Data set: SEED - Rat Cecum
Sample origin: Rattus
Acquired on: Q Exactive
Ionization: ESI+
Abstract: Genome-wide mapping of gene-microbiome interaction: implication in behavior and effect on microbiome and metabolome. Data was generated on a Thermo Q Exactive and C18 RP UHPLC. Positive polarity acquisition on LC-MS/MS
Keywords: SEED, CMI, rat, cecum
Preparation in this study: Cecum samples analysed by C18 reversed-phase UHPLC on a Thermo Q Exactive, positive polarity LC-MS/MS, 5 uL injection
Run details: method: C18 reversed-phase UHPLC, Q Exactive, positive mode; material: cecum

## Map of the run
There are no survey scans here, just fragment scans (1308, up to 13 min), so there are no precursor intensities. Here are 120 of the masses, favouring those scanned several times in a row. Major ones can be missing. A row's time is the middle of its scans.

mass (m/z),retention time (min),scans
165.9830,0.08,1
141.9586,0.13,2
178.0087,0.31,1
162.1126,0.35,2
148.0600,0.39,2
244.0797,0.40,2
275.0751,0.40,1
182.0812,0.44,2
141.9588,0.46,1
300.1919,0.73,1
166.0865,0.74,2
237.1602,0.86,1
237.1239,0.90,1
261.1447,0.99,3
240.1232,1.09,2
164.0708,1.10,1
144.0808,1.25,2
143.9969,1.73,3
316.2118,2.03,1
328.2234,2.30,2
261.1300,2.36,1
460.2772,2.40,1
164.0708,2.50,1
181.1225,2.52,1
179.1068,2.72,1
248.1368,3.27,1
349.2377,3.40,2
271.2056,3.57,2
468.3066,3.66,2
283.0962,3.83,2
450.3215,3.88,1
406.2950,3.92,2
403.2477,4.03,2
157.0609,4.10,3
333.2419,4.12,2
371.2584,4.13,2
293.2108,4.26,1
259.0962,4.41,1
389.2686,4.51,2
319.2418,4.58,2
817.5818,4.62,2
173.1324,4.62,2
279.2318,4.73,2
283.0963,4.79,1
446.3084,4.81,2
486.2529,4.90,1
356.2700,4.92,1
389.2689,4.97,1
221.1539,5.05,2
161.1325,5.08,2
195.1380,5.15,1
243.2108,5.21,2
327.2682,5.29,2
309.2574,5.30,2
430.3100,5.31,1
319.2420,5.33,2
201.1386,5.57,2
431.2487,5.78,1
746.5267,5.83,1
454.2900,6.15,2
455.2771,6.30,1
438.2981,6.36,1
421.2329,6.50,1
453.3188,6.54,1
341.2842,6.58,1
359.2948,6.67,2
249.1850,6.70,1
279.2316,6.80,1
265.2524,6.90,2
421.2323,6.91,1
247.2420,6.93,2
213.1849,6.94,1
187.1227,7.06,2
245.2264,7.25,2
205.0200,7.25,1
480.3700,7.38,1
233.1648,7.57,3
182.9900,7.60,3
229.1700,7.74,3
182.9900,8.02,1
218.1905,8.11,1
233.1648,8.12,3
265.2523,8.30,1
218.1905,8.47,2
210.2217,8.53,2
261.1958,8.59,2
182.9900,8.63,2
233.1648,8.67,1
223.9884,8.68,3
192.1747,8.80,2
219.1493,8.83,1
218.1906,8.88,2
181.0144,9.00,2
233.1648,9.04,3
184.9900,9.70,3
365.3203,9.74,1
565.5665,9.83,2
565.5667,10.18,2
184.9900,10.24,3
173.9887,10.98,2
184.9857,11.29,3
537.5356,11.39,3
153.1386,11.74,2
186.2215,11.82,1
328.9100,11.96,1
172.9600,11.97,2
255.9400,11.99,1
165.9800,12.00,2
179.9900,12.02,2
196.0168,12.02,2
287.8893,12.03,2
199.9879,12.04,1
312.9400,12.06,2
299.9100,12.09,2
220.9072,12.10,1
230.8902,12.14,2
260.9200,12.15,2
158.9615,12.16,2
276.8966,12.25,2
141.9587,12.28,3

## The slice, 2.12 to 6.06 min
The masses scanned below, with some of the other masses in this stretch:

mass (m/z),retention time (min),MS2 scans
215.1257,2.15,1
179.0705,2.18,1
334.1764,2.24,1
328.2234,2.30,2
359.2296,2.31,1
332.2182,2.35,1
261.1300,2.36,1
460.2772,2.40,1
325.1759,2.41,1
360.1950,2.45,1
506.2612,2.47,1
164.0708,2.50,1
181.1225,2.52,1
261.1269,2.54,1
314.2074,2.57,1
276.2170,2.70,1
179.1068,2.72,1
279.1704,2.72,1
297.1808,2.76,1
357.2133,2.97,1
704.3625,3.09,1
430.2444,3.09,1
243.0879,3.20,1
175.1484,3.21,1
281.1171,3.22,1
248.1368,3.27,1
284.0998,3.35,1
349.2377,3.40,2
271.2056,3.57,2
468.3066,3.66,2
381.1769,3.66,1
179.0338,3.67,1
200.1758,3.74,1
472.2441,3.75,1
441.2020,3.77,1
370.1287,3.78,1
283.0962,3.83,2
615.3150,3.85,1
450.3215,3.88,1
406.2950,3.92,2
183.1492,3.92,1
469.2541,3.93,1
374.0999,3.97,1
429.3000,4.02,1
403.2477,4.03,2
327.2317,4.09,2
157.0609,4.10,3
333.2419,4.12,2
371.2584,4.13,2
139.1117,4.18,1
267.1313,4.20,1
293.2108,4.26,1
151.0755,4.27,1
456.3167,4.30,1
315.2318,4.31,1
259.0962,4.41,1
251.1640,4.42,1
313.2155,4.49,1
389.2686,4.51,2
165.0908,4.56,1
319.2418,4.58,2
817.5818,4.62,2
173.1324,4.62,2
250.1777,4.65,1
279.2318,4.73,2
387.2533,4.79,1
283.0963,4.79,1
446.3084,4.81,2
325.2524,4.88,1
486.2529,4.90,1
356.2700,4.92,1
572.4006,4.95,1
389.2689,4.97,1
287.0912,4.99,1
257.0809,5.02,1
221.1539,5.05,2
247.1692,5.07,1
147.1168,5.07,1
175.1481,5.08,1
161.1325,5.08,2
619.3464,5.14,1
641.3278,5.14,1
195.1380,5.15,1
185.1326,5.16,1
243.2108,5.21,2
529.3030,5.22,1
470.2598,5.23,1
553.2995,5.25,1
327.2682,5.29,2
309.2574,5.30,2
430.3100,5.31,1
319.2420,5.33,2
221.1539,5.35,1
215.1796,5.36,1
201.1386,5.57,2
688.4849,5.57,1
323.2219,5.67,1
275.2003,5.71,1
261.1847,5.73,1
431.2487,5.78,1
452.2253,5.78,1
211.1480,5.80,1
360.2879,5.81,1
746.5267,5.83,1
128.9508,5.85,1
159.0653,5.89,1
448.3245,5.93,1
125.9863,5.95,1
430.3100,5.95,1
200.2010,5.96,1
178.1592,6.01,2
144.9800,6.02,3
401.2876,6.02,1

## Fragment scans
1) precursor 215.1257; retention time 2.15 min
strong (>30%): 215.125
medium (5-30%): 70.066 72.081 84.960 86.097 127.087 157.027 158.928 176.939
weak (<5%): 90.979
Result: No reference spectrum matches. No formula scored well. Fragments with one fitting formula: 86.097 C5H12N+, 72.081 C4H10N+, 70.066 C4H8N+.

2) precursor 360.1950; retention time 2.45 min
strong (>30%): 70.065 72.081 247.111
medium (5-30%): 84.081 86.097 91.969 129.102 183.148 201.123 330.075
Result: Likely formula C16H29N3O4S ([M+H]+, ion C16H30N3O4S+). (p = 0.98).
Assigned peaks:
70.065 = C4H8N+
72.081 = C4H10N+
84.081 = C5H10N+
86.097 = C5H12N+
129.102 = C6H13N2O+
201.123 = C9H17N2O3+ (C7H13NOS lost)
247.111 = C10H19N2O3S+ (C6H11NO lost)

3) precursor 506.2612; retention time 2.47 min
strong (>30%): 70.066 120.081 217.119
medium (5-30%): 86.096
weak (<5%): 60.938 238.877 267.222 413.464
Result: Likely formula C24H35N5O7 ([M+H]+, ion C24H36N5O7+). (p = 0.94).
Candidates for C24H35N5O7 [M+H]+, with the chance of each:
CC(N)C(=O)NC(C)C(=O)NC(Cc1ccccc1)C(=O)N1CCCC1C(=O)NC(C(=O)O)C(C)O (in silico) 17%
not listed 83%
Assigned peaks:
70.066 = C4H8N+
86.096 = C5H12N+
120.081 = C8H10N+
217.119 = C9H17N2O4+

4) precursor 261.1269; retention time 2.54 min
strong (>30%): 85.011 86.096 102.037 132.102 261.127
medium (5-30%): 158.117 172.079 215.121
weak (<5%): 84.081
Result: Likely formula C11H20N2O3S ([M+H]+, ion C11H21N2O3S+). (p = 0.99). Class: Carboxylic acids and derivatives.
Assigned peaks:
85.011 = C4H5S+ (C7H16N2O3 lost)
86.096 = C5H12N+ (C6H9NO3S lost)
102.037 = C4H8NS+ (C7H13NO3 lost)
132.102 = C6H14NO2+ (C5H7NOS lost)
158.117 = C8H16NO2+ (C3H5NOS lost)
172.079 = C8H14NOS+ (C3H7NO2 lost)
215.121 = C10H19N2OS+ (CH2O2 lost)
261.127 = C11H21N2O3S+ precursor

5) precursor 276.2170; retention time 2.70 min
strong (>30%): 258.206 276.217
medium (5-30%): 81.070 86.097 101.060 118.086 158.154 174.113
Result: Likely formula C14H29NO4 ([M+H]+, ion C14H30NO4+). (p = 0.82).
Assigned peaks:
81.070 = C6H9+
86.097 = C5H12N+ (C9H18O4 lost)
101.060 = C5H9O2+ (C9H21NO2 lost)
118.086 = C5H12NO2+ (C9H18O2 lost)
158.154 = C9H20NO+ (C5H10O3 lost)
174.113 = C8H16NO3+ (C6H14O lost)
258.206 = C14H28NO3+ (H2O lost)
276.217 = C14H30NO4+ precursor

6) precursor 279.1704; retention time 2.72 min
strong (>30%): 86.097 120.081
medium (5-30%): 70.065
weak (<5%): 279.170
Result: The ion is C15H23N2O3+. (p = 0.98). Class: Carboxylic acids and derivatives.
Candidates for C15H22N2O3 [M+H]+, with the chance of each:
H-Leu-Phe-OH, CC(C)CC(N)C(=O)NC(Cc1ccccc1)C(=O)O 23%
H-Phe-Leu-OH, CC(C)CC(NC(=O)C(N)Cc1ccccc1)C(=O)O 7%
H-Ile-Phe, CCC(C)C(N)C(=O)NC(Cc1ccccc1)C(=O)O 6%
CC(C)CC(NC(=O)C(C)c1ccc(N)cc1)C(=O)O (in silico) 3%
CNC(C(=O)NC(Cc1ccccc1)C(=O)O)C(C)C (in silico) 3%
not listed 58%
Assigned peaks:
70.065 = C4H8N+
86.097 = C5H12N+ (C10H11NO3 lost)
120.081 = C8H10N+ (C7H13NO3 lost)
279.170 = C15H23N2O3+ precursor

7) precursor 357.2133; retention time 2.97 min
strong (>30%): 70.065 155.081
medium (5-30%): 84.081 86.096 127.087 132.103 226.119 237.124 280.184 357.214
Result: Likely formula C16H28N4O5 ([M+H]+, ion C16H29N4O5+). (p = 0.97). Class: Polypeptides.
Candidates for C16H28N4O5 [M+H]+, with the chance of each:
CC(C)CC(NC(=O)C(C)NC(=O)CNC(=O)C1CCCN1)C(=O)O (in silico) 12%
CCC(C)C(NC(=O)C(C)NC(=O)CNC(=O)C1CCCN1)C(=O)O (in silico) 6%
not listed 82%
Assigned peaks:
70.065 = C4H8N+
84.081 = C5H10N+
86.096 = C5H12N+
127.087 = C6H11N2O+
132.103 = C6H14NO2+
155.081 = C7H11N2O2+
226.119 = C10H16N3O3+ (C6H13NO2 lost)
237.124 = C12H17N2O3+ (C4H12N2O2 lost)
357.214 = C16H29N4O5+ precursor

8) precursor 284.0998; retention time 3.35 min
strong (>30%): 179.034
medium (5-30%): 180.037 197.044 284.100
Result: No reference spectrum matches. No formula scored well.

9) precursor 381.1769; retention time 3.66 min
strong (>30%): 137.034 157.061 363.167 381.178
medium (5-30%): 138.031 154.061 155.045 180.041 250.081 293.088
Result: Likely formula C17H24N4O6 ([M+H]+, ion C17H25N4O6+). (p = 0.96).
Assigned peaks:
137.034 = C6H5N2O2+
138.031 = C5H4N3O2+
154.061 = C6H8N3O2+
155.045 = C6H7N2O3+
157.061 = C6H9N2O3+
180.041 = C7H6N3O3+
293.088 = C12H13N4O5+ (C5H12O lost)
363.167 = C17H23N4O5+ (H2O lost)
381.178 = C17H25N4O6+ precursor

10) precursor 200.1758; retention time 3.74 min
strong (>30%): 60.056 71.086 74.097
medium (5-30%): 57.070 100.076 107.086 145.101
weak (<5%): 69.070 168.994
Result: Likely formula C10H21N3O ([M+H]+, ion C10H22N3O+). (p = 0.99).
Candidates for C10H21N3O [M+H]+, with the chance of each:
N-(diaminomethylidene)nonanamide, CCCCCCCCC(=O)N=C(N)N (in silico) 10%
not listed 90%
Assigned peaks:
57.070 = C4H9+ (C6H13N3O lost)
69.070 = C5H9+ (C5H13N3O lost)
71.086 = C5H11+ (C5H11N3O lost)
74.097 = C4H12N+ (C6H10N2O lost)
100.076 = C5H10NO+ (C5H12N2 lost)
107.086 = C8H11+

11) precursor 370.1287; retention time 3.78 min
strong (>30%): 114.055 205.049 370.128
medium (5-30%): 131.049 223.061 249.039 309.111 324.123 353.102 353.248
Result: The ion is C20H20NO6+. (p = 0.94).
Assigned peaks:
114.055 = C5H8NO2+
131.049 = C9H7O+
205.049 = C11H9O4+ (C9H11NO2 lost)
223.061 = C11H11O5+ (C9H9NO lost)
249.039 = C12H9O6+ (C8H11N lost)
309.111 = C19H17O4+ (CH3NO2 lost)
324.123 = C19H18NO4+ (CH2O2 lost)
353.102 = C20H17O6+ (NH3 lost)
370.128 = C20H20NO6+ precursor

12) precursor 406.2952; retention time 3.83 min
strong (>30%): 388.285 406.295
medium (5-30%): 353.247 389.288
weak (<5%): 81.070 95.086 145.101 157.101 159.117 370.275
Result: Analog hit: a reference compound | COC(=O)CCC(C)C1CCC2C3CC(=O)C4CC(O)CCC4(C)C3CCC12C | [M+H]+ | delta +0.9952 | +N -CH. So [M+H]+ of C24H39NO4. The formula is firmer than the structure.
Assigned peaks:
81.070 = C6H9+
95.086 = C7H11+
145.101 = C11H13+
157.101 = C12H13+
159.117 = C12H15+
370.275 = C24H36NO2+ (2 H2O lost)
388.285 = C24H38NO3+ (H2O lost)
406.295 = C24H40NO4+ precursor

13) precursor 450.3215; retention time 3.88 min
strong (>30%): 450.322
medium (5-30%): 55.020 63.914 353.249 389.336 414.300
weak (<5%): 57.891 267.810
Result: Tentatively glycodeoxycholic acid, CC(CCC(=O)NCC(=O)O)C1CCC2C3CCC4CC(O)CCC4(C)C3CC(O)C12C or a related isomer (C26H43NO5, [M+H]+).

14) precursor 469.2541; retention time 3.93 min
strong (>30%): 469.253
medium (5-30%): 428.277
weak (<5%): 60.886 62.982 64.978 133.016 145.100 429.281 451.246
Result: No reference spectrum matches. Candidate ion formulas, none certain: C23H42KO7+, score 0.09.

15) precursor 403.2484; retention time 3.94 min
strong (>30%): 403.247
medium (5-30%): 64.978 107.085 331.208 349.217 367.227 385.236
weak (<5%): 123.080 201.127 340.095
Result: The ion is C24H35O5+. (p = 0.98). Class: Steroids and steroid derivatives.
Candidates for C24H34O5 [M+H]+, with the chance of each:
CC(CCC(=O)O)C1CCC2C3CC(=O)C4CC(=O)CCC4(C)C3CC(=O)C12C 13%
not listed 87%
Assigned peaks:
107.085 = C8H11+
123.080 = C8H11O+
201.127 = C14H17O+
349.217 = C24H29O2+ (3 H2O lost)
367.227 = C24H31O3+ (2 H2O lost)
385.236 = C24H33O4+ (H2O lost)
403.247 = C24H35O5+ precursor

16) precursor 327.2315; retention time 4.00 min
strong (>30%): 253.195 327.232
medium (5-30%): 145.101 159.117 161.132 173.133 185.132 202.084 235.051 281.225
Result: The ion is C22H31O2+. (p = 1.00). Class: Steroids and steroid derivatives.
Assigned peaks:
145.101 = C11H13+ (C11H18O2 lost)
159.117 = C12H15+ (C10H16O2 lost)
161.132 = C12H17+ (C10H14O2 lost)
173.133 = C13H17+ (C9H14O2 lost)
185.132 = C14H17+ (C8H14O2 lost)
253.195 = C19H25+ (C3H6O2 lost)
327.232 = C22H31O2+ precursor

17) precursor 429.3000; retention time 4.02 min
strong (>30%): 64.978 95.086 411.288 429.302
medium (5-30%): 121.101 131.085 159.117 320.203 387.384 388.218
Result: The ion is C27H41O4+. (p = 0.96).
Assigned peaks:
95.086 = C7H11+
121.101 = C9H13+
131.085 = C10H11+
159.117 = C12H15+
411.288 = C27H39O3+ (H2O lost)
429.302 = C27H41O4+ precursor

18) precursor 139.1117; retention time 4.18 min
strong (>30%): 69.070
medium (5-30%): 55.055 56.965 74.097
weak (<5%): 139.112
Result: The ion is C9H15O+. (p = 0.99).
Assigned peaks:
55.055 = C4H7+ (C5H8O lost)
69.070 = C5H9+ (C4H6O lost)
139.112 = C9H15O+ precursor

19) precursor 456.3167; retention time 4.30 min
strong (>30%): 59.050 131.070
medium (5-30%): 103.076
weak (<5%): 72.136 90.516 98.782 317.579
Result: Likely formula C21H42O9 ([M+NH4]+, ion C21H46NO9+). (p = 0.99). Class: Organooxygen compounds.
Candidates for C21H42O9 [M+NH4]+, with the chance of each:
CC(O)COC(C)COC(C)COC(C)COC(C)COC(C)COC(C)C(=O)O (in silico) 15%
CC(O)COC(C)COC(C)COC(C)COC(C)COC(C)COCCC(=O)O 5%
not listed 80%
Assigned peaks:
59.050 = C3H7O+
103.076 = C5H11O2+
131.070 = C6H11O3+

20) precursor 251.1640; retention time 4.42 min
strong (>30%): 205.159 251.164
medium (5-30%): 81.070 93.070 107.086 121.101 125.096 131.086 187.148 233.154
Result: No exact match. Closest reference: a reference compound, CCC=CC=CC1(C)OC(CC(CO)OC)=CC1=O ([M+H-H2O]+ 249.1485), shifted by +2.0157 (+H2). That gives C15H23O3+. The scaffold is a hypothesis.
Assigned peaks:
81.070 = C6H9+ (C9H14O3 lost)
93.070 = C7H9+ (C8H14O3 lost)
107.086 = C8H11+ (C7H12O3 lost)
121.101 = C9H13+ (C6H10O3 lost)
125.096 = C8H13O+ (C7H10O2 lost)
131.086 = C10H11+ (C5H12O3 lost)
187.148 = C14H19+ (CH2O2 + H2O lost)
205.159 = C14H21O+ (CH2O2 lost)
233.154 = C15H21O2+ (H2O lost)
251.164 = C15H23O3+ precursor

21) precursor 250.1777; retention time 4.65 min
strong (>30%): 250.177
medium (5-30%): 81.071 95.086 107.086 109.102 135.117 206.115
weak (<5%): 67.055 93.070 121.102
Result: Likely formula C13H25NO2 ([M+Na]+, ion C13H25NNaO2+). This ion alone may not settle the call. (p = 0.78).
Assigned peaks:
67.055 = C5H7+ (C8H18NNaO2 lost)
81.071 = C6H9+ (C7H16NNaO2 lost)
93.070 = C7H9+
95.086 = C7H11+ (C6H14NNaO2 lost)
107.086 = C8H11+
109.102 = C8H13+ (C5H12NNaO2 lost)
121.102 = C9H13+
135.117 = C10H15+
206.115 = C10H17NNaO2+ (C3H8 lost)
250.177 = C13H25NNaO2+ precursor

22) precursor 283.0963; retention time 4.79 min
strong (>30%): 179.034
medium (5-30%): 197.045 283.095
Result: Likely formula C17H14O4 ([M+H]+, ion C17H15O4+). (p = 0.88).
Assigned peaks:
179.034 = C9H7O4+ (C8H8 lost)
283.095 = C17H15O4+ precursor

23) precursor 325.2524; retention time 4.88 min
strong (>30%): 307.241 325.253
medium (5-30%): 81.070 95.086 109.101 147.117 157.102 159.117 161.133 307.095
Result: The ion is C23H33O+. (p = 0.98).
Assigned peaks:
81.070 = C6H9+
95.086 = C7H11+
109.101 = C8H13+
147.117 = C11H15+ (C12H18O lost)
157.102 = C12H13+ (C11H20O lost)
159.117 = C12H15+ (C11H18O lost)
161.133 = C12H17+ (C11H16O lost)
307.241 = C23H31+ (H2O lost)
325.253 = C23H33O+ precursor

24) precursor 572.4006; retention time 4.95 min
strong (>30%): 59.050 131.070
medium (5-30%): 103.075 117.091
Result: Likely formula C27H54O11 ([M+NH4]+, ion C27H58NO11+). (p = 0.99).
Candidates for C27H54O11 [M+NH4]+, with the chance of each:
CC(O)COC(C)COC(C)COC(C)COC(C)COC(C)COC(C)COC(C)COC(C)C(=O)O (in silico) 10%
CC(O)COC(C)COC(C)COC(C)C(=O)OC(C)COC(C)COC(C)COC(C)COC(C)CO 8%
CC(O)COC(C)COC(C)COC(C)COC(C)COC(C)COC(C)COC(C)COCCC(=O)O 7%
not listed 75%
Assigned peaks:
59.050 = C3H7O+
103.075 = C5H11O2+
117.091 = C6H13O2+
131.070 = C6H11O3+

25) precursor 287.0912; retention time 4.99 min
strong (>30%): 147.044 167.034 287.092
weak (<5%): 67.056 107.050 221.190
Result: The ion is C16H15O5+. (p = 1.00).
Candidates for C16H14O5 [M+H]+, with the chance of each:
Sakuranetin, COc1cc(O)c2c(c1)OC(c1ccc(O)cc1)CC2=O 11%
Helichrysetin, COc1cc(O)cc(O)c1C(=O)C=Cc1ccc(O)cc1 7%
not listed 82%
Assigned peaks:
107.050 = C7H7O+ (C9H8O4 lost)
147.044 = C9H7O2+ (C7H8O3 lost)
167.034 = C8H7O4+ (C8H8O lost)
287.092 = C16H15O5+ precursor

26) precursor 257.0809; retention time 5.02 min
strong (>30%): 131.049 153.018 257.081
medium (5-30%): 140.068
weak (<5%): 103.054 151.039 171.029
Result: Putatively Pinocembrin (C15H12O4, [M+H]+): O=C1CC(c2ccccc2)Oc2cc(O)cc(O)c21 Isomers are not excluded. (Phenylpropanoids and polyketides > Flavonoids).
Assigned peaks:
103.054 = C8H7+ (C7H6O4 lost)
131.049 = C9H7O+ (C6H6O3 lost)
151.039 = C8H7O3+ (C7H6O lost)
153.018 = C7H5O4+ (C8H8 lost)
257.081 = C15H13O4+ precursor

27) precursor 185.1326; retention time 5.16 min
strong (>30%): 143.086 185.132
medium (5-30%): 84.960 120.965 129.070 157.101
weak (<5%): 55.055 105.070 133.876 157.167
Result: The ion is C14H17+. (p = 1.00).
Assigned peaks:
55.055 = C4H7+ (C10H10 lost)
105.070 = C8H9+ (C6H8 lost)
129.070 = C10H9+ (C4H8 lost)
143.086 = C11H11+ (C3H6 lost)
157.101 = C12H13+ (C2H4 lost)
185.132 = C14H17+ precursor

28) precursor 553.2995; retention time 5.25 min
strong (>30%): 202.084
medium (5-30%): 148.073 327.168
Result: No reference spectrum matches. Candidate ion formulas, none certain: C28H42N4NaO6+, score 0.10.

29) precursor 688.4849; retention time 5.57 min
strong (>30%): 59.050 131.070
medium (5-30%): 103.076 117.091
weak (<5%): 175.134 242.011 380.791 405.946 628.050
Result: Likely formula C33H66O13 ([M+NH4]+, ion C33H70NO13+). (p = 0.96). Class: Organooxygen compounds.
Candidates for C33H66O13 [M+NH4]+, with the chance of each:
CC(O)COC(C)COC(C)COC(C)COC(C)COC(C)COC(C)COC(C)COC(C)COC(C)COC(C)C(=O)O (in silico) 10%
CC(O)COC(C)COC(C)COC(C)COC(C)COC(C)COC(C)COC(C)COC(C)COC(C)COCCC(=O)O 8%
not listed 82%
Assigned peaks:
59.050 = C3H7O+
103.076 = C5H11O2+
117.091 = C6H13O2+
131.070 = C6H11O3+

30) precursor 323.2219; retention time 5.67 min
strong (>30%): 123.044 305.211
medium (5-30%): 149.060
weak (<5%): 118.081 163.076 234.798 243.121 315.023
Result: Likely formula C19H30O4 ([M+H]+, ion C19H31O4+). (p = 0.94).
Candidates for C19H30O4 [M+H]+, with the chance of each:
O=C(O)CCCCCCCCCCCCc1cc(O)cc(O)c1 (in silico) 17%
not listed 83%
Assigned peaks:
123.044 = C7H7O2+
149.060 = C9H9O2+ (C10H22O2 lost)
163.076 = C10H11O2+ (C9H20O2 lost)
305.211 = C19H29O3+ (H2O lost)

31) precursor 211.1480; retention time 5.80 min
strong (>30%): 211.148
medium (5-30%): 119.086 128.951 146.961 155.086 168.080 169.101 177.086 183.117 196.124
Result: The ion is C16H19+. This scan alone may not settle the call. (p = 0.98).
Assigned peaks:
119.086 = C9H11+ (C7H8 lost)
155.086 = C12H11+ (C4H8 lost)
169.101 = C13H13+ (C3H6 lost)
183.117 = C14H15+ (C2H4 lost)
196.124 = C15H16+•
211.148 = C16H19+ precursor

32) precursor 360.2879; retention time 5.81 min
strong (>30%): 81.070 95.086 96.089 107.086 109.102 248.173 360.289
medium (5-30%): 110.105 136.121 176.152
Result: Ion formula probably C23H38NO2+. This scan alone may not settle the call.

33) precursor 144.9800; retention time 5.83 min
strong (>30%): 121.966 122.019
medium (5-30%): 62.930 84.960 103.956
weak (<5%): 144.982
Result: Likely inorganic or metal-containing ion. (p = 0.80)

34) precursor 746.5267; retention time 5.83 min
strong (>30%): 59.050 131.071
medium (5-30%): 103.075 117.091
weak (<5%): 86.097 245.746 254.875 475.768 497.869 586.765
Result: Likely formula C36H72O14 ([M+NH4]+, ion C36H76NO14+). (p = 0.92). Class: Organooxygen compounds.
Candidates for C36H72O14 [M+NH4]+, with the chance of each:
CC(O)COC(C)COC(C)COC(C)COC(C)COC(C)COC(C)COC(C)COC(C)COC(C)COC(C)COCCC(=O)O 16%
not listed 84%
Assigned peaks:
59.050 = C3H7O+
103.075 = C5H11O2+
117.091 = C6H13O2+
131.071 = C6H11O3+

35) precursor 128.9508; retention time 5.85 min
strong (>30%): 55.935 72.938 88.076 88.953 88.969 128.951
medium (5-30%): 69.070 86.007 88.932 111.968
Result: Likely inorganic or metal-containing ion. (p = 0.80)

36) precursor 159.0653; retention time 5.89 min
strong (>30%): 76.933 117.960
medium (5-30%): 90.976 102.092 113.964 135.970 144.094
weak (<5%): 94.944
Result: Likely inorganic or metal-containing ion. (p = 0.80)

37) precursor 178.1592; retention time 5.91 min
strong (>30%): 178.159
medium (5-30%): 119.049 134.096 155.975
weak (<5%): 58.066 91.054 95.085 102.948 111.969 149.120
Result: Ion formula probably C12H20N+.

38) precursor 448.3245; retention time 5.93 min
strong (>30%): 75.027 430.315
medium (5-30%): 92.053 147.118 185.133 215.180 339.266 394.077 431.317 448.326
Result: Ion formula probably C27H46NO2S+. (p = 0.58).
Candidates for C27H47NO3S [M+H-H2O]+, with the chance of each:
CSCCNC(=O)CCC(C)C1CCC2C3C(O)CC4CC(O)CCC4(C)C3CCC12C 41%
CSCCNC(=O)CCC(C)C1CCC2C3CCC4CC(O)CCC4(C)C3CC(O)C12C 5%
not listed 54%
Assigned peaks:
75.027 = C3H7S+
92.053 = C3H10NS+
185.133 = C14H17+
215.180 = C16H23+
430.315 = C27H44NOS+ (H2O lost)
448.326 = C27H46NO2S+ precursor

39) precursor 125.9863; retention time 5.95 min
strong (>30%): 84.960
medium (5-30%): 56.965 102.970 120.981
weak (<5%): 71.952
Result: Likely calcium adduct ion: CaC3H4NO2+. (p = 0.65)

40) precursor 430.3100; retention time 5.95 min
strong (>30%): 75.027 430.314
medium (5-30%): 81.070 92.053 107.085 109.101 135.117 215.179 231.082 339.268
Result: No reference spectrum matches. Candidate ion formulas, none certain: C22H44N3O3S+, score 0.11. Fragments with one fitting formula: 135.117 C10H15+, 109.101 C8H13+, 107.085 C8H11+, 81.070 C6H9+.

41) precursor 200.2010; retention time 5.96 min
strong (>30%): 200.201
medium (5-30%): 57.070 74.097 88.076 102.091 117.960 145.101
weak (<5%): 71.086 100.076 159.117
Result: Likely formula C12H25NO ([M+H]+, ion C12H26NO+). (p = 0.97). Class: Fatty Acyls.
Candidates for C12H25NO [M+H]+, with the chance of each:
N,N-diethyloctanamide, CCCCCCCC(=O)N(CC)CC 9%
Dodecanamide, CCCCCCCCCCCC(N)=O 7%
not listed 84%
Assigned peaks:
57.070 = C4H9+ (C8H17NO lost)
71.086 = C5H11+ (C7H15NO lost)
74.097 = C4H12N+ (C8H14O lost)
88.076 = C4H10NO+ (C8H16 lost)
100.076 = C5H10NO+ (C7H16 lost)
102.091 = C5H12NO+ (C7H14 lost)
200.201 = C12H26NO+ precursor

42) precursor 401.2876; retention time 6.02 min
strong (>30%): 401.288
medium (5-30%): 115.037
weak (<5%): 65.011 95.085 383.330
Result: Likely formula C20H42O6 ([M+Na]+, ion C20H42NaO6+). (p = 0.84).
Assigned peaks:
115.037 = C3H8NaO3+
401.288 = C20H42NaO6+ precursor

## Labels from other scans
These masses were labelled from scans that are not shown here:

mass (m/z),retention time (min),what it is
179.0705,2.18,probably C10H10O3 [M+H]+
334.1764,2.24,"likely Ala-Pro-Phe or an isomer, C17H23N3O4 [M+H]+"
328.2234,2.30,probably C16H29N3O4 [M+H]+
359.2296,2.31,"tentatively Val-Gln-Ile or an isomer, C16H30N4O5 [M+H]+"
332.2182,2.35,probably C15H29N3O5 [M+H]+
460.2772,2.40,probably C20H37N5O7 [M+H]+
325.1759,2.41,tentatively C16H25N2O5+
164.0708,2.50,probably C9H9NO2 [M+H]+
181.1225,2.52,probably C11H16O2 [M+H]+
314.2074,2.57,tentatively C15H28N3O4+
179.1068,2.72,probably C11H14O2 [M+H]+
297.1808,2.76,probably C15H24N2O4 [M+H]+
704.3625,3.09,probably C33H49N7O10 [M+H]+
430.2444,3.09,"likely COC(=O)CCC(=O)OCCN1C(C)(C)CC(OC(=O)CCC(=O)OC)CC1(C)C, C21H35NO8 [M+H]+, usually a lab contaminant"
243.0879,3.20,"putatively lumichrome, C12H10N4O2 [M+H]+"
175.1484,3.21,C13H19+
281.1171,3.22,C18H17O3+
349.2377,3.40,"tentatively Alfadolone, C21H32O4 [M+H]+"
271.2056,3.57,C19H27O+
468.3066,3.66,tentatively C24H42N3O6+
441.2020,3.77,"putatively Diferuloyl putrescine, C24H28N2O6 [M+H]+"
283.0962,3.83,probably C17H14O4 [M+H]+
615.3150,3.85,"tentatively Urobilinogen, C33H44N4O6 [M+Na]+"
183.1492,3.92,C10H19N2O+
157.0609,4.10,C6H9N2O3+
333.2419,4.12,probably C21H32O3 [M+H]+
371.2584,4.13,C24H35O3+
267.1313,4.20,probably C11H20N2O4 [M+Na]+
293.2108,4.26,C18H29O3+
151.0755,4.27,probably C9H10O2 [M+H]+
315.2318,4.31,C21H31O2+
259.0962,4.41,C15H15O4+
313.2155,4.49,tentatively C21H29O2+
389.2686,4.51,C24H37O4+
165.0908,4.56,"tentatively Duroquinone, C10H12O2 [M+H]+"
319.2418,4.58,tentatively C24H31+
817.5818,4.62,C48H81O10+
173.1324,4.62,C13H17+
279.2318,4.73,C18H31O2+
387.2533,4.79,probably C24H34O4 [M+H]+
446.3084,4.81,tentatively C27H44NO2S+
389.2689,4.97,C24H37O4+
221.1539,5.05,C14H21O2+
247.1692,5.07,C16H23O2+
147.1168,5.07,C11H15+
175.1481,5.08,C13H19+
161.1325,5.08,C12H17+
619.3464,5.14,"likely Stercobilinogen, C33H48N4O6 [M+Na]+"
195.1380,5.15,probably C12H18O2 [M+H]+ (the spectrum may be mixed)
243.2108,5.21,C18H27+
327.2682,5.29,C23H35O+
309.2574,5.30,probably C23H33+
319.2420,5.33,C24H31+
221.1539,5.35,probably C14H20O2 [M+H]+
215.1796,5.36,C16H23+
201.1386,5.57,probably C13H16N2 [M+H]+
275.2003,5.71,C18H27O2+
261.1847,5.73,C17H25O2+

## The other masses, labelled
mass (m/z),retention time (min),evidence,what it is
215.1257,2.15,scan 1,no label
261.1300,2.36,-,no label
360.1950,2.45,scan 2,probably C16H29N3O4S [M+H]+
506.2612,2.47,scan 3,probably C24H35N5O7 [M+H]+
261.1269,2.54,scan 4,probably C11H20N2O3S [M+H]+
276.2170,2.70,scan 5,probably C14H29NO4 [M+H]+
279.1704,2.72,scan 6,C15H23N2O3+
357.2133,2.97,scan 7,probably C16H28N4O5 [M+H]+
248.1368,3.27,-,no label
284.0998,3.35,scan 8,no label
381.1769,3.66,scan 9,probably C17H24N4O6 [M+H]+
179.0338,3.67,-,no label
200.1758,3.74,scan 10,probably C10H21N3O [M+H]+
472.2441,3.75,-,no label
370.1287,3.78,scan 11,C20H20NO6+
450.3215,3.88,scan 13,"tentatively glycodeoxycholic acid or an isomer, C26H43NO5 [M+H]+"
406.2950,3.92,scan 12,probably C24H39NO4 [M+H]+
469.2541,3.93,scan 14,no label
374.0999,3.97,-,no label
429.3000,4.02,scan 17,C27H41O4+
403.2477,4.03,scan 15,C24H35O5+
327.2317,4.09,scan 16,C22H31O2+
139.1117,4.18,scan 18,C9H15O+
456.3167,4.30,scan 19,probably C21H42O9 [M+NH4]+
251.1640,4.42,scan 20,C15H23O3+
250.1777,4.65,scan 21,probably C13H25NO2 [M+Na]+
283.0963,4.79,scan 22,probably C17H14O4 [M+H]+
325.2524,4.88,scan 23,C23H33O+
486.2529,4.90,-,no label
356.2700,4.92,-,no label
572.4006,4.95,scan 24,probably C27H54O11 [M+NH4]+
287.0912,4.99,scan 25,C16H15O5+
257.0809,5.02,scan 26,"putatively Pinocembrin, C15H12O4 [M+H]+"
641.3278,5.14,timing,probably [M+2Na-H]+ of the molecule that gives 619.3464 (likely Stercobilinogen)
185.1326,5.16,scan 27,C14H17+
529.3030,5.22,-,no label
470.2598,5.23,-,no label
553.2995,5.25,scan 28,no label
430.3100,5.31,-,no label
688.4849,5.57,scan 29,probably C33H66O13 [M+NH4]+
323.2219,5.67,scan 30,probably C19H30O4 [M+H]+
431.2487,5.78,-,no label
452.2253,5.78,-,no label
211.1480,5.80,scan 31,probably C16H19+
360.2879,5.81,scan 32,tentatively C23H38NO2+
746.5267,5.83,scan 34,probably C36H72O14 [M+NH4]+
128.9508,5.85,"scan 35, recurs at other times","probably an inorganic or metal-containing ion (perhaps background, or a peak's tail)"
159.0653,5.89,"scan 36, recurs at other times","probably an inorganic or metal-containing ion (perhaps background, or a peak's tail)"
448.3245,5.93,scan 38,tentatively C27H46NO2S+
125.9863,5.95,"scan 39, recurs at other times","probably a calcium adduct ion (perhaps background, or a peak's tail)"
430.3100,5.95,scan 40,no label
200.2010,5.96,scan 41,probably C12H25NO [M+H]+
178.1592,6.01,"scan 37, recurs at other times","tentatively C12H20N+ (perhaps background, or a peak's tail)"
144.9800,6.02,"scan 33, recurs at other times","probably an inorganic or metal-containing ion (perhaps background, or a peak's tail)"
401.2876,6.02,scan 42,probably C20H42O6 [M+Na]+

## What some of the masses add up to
- At 5.14 min, 2 masses probably come from one molecule, likely Stercobilinogen (C33H48N4O6): 619.3464 [M+Na]+ and 641.3278 [M+2Na-H]+.